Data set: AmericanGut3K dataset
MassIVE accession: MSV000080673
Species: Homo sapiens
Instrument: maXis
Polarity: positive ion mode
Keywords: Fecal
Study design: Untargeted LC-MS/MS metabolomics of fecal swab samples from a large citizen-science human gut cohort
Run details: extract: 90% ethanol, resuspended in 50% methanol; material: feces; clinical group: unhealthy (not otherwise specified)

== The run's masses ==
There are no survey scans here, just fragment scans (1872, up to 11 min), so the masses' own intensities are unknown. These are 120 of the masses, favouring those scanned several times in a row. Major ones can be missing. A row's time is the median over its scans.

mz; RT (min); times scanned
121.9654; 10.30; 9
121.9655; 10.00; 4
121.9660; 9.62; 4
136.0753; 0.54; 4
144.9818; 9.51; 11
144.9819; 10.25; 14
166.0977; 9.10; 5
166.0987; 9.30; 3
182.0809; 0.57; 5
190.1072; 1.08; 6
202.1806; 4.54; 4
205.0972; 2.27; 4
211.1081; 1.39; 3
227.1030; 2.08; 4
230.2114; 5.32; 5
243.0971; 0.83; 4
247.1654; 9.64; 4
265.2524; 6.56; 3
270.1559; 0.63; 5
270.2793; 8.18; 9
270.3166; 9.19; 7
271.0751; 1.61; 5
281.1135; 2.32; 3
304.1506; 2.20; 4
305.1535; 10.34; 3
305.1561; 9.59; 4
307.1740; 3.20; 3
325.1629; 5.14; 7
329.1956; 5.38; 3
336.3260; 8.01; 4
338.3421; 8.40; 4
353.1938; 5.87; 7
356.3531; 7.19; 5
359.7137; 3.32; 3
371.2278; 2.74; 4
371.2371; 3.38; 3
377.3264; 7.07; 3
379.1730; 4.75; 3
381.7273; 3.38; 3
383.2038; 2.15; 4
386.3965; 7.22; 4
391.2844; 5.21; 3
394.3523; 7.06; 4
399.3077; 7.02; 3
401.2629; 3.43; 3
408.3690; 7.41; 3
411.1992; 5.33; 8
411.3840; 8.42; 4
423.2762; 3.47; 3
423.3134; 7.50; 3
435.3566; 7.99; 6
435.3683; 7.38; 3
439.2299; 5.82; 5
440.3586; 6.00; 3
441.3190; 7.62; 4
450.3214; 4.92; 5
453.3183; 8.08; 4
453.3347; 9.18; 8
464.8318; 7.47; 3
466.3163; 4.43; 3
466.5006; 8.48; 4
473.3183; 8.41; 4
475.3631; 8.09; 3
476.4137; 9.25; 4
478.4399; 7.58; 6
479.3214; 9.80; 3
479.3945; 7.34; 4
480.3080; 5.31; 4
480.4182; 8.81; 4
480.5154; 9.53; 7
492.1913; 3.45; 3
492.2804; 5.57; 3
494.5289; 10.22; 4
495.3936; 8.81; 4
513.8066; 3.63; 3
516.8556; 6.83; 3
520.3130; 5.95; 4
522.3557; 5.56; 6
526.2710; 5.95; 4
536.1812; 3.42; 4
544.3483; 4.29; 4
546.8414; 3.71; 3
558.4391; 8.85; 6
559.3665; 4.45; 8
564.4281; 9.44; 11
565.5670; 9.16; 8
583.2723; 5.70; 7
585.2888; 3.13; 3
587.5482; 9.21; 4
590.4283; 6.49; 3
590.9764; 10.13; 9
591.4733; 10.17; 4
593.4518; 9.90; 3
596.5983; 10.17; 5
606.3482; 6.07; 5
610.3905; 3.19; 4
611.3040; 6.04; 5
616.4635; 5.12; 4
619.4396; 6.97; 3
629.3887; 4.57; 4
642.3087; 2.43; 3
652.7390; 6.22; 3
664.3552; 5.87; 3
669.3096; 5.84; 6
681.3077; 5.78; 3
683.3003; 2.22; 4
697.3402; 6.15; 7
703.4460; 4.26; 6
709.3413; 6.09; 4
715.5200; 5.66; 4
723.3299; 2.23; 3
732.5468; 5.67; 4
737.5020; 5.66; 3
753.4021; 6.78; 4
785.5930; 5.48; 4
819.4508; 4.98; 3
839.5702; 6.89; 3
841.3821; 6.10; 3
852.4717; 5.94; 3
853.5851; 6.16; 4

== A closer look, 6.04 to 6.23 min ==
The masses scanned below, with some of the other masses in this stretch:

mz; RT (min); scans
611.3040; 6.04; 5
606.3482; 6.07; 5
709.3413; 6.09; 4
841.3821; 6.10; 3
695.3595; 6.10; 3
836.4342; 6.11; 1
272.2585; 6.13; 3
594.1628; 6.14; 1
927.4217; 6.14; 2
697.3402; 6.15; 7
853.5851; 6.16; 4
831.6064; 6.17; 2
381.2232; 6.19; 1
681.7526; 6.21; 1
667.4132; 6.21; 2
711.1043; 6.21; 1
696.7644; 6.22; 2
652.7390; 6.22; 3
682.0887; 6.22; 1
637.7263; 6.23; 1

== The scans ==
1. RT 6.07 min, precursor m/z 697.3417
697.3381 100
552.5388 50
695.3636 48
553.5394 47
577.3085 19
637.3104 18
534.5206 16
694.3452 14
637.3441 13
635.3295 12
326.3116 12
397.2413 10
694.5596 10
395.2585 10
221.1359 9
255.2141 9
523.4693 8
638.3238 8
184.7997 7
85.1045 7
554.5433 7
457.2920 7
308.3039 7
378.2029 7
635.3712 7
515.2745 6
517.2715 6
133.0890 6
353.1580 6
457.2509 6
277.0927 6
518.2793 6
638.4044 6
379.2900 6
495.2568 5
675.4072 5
Ion formula probably C33H54NaO14+. This scan alone may not settle the call. Some main peaks are unassigned, so the spectrum may be mixed.

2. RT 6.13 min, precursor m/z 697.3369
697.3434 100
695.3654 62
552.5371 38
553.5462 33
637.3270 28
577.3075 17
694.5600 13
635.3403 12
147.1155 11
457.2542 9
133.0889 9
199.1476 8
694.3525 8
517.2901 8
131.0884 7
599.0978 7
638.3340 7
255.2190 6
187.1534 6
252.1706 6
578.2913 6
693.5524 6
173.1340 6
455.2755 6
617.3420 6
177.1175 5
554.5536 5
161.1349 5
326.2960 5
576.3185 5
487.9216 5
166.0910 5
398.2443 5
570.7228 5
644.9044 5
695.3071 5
Ion formula probably C33H54NaO14+. This scan alone may not settle the call.

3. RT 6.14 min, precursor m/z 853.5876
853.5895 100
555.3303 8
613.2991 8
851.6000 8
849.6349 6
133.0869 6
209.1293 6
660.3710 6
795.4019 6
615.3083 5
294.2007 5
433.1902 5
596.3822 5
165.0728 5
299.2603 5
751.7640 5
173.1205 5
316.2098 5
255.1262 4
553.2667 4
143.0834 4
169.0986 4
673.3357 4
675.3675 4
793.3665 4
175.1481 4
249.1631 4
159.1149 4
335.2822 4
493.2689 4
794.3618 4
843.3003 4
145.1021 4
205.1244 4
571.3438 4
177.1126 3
Ion formula probably C42H86NaO15+. Another ion of the same compound would help confirm this.

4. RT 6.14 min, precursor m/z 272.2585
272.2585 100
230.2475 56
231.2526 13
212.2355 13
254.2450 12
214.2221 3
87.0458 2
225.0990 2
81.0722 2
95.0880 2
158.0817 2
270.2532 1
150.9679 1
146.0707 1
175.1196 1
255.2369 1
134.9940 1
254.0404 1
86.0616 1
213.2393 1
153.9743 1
C16H34NO2+; most likely C16H33NO2 as [M+H]+. No structure assigned. This scan alone may not settle the call. Confidence 0.76.
Fragment ions: 212.2355 C14H30N+ (C2H4O2 lost); 230.2475 C14H32NO+ (C2H2O lost); 272.2585 precursor

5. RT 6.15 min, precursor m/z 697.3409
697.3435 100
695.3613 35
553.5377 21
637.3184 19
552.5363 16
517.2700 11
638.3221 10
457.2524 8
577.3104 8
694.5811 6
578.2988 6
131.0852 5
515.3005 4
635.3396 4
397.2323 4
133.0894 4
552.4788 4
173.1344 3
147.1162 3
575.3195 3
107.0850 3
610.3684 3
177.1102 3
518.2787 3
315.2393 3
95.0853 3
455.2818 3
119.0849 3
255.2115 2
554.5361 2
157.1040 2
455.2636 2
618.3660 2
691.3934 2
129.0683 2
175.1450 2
Ion formula probably C33H54NaO14+. This scan alone may not settle the call.

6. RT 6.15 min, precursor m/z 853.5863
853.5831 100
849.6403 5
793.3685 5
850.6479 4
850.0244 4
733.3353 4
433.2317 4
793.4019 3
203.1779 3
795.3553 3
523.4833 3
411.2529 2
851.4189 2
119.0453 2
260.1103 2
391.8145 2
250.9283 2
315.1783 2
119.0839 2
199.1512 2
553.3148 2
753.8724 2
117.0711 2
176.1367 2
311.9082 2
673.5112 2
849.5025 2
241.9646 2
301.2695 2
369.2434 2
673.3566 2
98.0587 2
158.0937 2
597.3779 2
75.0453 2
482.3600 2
Ion formula probably C42H86NaO15+. Another ion of the same compound would help confirm this.

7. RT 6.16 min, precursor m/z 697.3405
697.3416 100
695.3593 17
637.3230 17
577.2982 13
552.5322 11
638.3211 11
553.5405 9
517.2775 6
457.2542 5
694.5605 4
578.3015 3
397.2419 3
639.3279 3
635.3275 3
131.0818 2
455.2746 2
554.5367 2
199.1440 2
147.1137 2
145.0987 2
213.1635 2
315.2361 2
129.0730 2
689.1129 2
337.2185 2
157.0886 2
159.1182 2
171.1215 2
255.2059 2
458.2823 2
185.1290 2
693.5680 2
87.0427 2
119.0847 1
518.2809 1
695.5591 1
Ion formula probably C33H54NaO14+. This scan alone may not settle the call.

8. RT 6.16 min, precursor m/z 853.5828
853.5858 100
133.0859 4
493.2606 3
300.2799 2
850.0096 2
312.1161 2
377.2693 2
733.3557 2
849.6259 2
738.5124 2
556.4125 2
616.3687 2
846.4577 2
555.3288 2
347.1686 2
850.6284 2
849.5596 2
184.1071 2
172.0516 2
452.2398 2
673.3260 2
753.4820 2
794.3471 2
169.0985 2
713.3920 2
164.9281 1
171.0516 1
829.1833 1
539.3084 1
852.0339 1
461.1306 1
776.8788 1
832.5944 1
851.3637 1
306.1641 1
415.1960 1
Ion formula probably C42H86NaO15+. Another ion of the same compound would help confirm this.

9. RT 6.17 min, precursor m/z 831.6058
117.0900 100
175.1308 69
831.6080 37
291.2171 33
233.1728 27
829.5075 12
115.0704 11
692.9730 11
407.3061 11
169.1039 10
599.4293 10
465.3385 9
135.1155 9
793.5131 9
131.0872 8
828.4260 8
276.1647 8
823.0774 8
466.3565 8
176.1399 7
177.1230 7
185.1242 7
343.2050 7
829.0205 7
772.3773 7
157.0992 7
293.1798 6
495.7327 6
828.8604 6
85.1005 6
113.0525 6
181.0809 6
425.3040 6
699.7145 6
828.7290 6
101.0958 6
Likely CC(O)COC(C)COC(C)COC(C)COC(C)COC(C)COC(C)COC(C)COC(C)COC(C)COC(C)COC(C)COC(C)COC(C)CO (C42H86O15, [M+H]+). Confidence 0.72. Class: Organooxygen compounds.
Candidates for C42H86O15 [M+H]+, with the chance of each: CC(O)COC(C)COC(C)COC(C)COC(C)COC(C)COC(C)COC(C)COC(C)COC(C)COC(C)COC(C)COC(C)COC(C)CO 72%; none of these 28%
Fragment ions: 85.1005 C6H13+; 101.0958 C6H13O+; 117.0900 C6H13O2+; 233.1728 C12H25O4+; 291.2171 C15H31O5+; 343.2050 C25H27O+; 425.3040 C28H41O3+; 465.3385 C24H49O8+; 831.6080 precursor

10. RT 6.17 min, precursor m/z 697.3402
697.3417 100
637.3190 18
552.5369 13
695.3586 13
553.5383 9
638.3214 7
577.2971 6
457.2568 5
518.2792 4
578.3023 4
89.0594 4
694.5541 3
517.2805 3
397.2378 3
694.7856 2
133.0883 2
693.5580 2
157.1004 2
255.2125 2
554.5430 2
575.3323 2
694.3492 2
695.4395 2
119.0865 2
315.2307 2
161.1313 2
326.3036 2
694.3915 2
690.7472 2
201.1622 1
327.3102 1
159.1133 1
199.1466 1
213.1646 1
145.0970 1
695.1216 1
Ion formula probably C33H54NaO14+. This scan alone may not settle the call.

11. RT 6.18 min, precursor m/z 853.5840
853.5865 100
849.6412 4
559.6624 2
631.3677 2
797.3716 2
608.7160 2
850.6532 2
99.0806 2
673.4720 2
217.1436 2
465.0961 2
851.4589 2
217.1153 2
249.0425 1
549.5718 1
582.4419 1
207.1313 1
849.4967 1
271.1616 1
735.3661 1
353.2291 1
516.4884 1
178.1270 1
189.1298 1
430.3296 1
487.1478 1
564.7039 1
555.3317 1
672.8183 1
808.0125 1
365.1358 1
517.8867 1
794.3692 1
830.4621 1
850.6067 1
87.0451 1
Elutes with scan 9, and the two masses fit one molecule, C42H86O15, as [M+H]+ there and [M+Na]+ here. That would make the ion C42H86NaO15+.

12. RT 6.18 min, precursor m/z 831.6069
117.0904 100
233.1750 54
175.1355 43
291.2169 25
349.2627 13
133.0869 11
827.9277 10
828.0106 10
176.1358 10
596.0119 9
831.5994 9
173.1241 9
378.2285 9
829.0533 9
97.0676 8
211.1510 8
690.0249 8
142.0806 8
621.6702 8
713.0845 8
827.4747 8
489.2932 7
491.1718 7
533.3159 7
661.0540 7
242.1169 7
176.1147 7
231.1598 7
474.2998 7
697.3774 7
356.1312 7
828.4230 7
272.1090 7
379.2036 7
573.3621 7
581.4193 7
Likely CC(O)COC(C)COC(C)COC(C)COC(C)COC(C)COC(C)COC(C)COC(C)COC(C)COC(C)COC(C)COC(C)COC(C)CO (C42H86O15, [M+H]+). Confidence 0.71. Class: Organooxygen compounds.
Candidates for C42H86O15 [M+H]+, with the chance of each: CC(O)COC(C)COC(C)COC(C)COC(C)COC(C)COC(C)COC(C)COC(C)COC(C)COC(C)COC(C)COC(C)COC(C)CO 71%; none of these 29%
Fragment ions: 117.0904 C6H13O2+; 231.1598 C12H23O4+; 233.1750 C12H25O4+; 291.2169 C15H31O5+; 533.3159 C23H49O13+; 831.5994 precursor

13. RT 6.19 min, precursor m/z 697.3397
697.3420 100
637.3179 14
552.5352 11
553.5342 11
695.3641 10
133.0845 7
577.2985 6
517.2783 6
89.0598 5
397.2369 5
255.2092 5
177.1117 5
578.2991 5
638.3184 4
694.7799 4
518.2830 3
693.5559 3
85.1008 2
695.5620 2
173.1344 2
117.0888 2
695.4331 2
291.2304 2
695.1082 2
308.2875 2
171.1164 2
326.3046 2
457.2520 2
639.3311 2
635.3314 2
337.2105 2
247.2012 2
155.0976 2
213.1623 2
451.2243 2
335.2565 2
Ion formula probably C33H54NaO14+. This scan alone may not settle the call.

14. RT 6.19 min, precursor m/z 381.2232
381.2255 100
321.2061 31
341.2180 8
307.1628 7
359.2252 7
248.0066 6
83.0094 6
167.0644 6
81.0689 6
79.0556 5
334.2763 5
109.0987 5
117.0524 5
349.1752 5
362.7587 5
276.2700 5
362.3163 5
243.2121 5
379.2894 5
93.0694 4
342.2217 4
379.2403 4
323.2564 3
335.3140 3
Ion formula probably C19H34NaO6+. This scan alone may not settle the call.

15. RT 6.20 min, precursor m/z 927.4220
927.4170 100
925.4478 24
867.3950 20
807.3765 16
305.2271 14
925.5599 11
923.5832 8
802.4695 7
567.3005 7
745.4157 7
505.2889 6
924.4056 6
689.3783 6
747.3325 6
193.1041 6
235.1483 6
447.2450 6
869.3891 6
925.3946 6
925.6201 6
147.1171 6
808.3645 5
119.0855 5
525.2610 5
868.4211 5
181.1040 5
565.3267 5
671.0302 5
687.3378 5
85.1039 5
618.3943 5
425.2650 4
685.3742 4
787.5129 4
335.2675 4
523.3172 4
Low-mass fragments fit 147.1171 C11H15+, 119.0855 C9H11+. No confident formula. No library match.

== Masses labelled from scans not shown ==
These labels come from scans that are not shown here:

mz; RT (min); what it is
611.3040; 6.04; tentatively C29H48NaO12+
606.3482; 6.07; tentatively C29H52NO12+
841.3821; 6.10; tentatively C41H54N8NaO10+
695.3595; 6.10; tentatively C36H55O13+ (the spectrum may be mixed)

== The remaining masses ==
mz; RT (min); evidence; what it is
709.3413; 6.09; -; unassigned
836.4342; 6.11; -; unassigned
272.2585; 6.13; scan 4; probably C16H33NO2 [M+H]+
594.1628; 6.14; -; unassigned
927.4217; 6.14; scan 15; unassigned
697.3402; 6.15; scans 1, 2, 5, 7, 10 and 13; tentatively C33H54NaO14+ (the spectrum may be mixed)
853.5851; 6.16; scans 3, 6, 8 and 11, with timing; probably [M+Na]+ of the molecule that gives 831.6064 (C42H86O15), usually a lab contaminant
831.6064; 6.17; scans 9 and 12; likely CC(O)COC(C)COC(C)COC(C)COC(C)COC(C)COC(C)COC(C)COC(C)COC(C)COC(C)COC(C)COC(C)COC(C)CO, C42H86O15 [M+H]+, usually a lab contaminant
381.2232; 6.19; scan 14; tentatively C19H34NaO6+
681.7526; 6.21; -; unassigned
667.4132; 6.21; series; likely an ethoxylated polymer, in a series 44.026 Da apart in neutral mass
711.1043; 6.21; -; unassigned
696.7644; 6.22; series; likely an ethoxylated polymer, in a series 44.026 Da apart in neutral mass
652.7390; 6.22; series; likely an ethoxylated polymer, in a series 44.026 Da apart in neutral mass
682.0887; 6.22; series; likely an ethoxylated polymer, in a series 44.026 Da apart in neutral mass
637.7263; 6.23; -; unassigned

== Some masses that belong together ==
- At 6.17 min, 2 masses probably come from one molecule, likely CC(O)COC(C)COC(C)COC(C)COC(C)COC(C)COC(C)COC(C)COC(C)COC(C)COC(C)COC(C)COC(C)COC(C)CO (C42H86O15), usually a lab contaminant: 831.6064 [M+H]+ and 853.5851 [M+Na]+.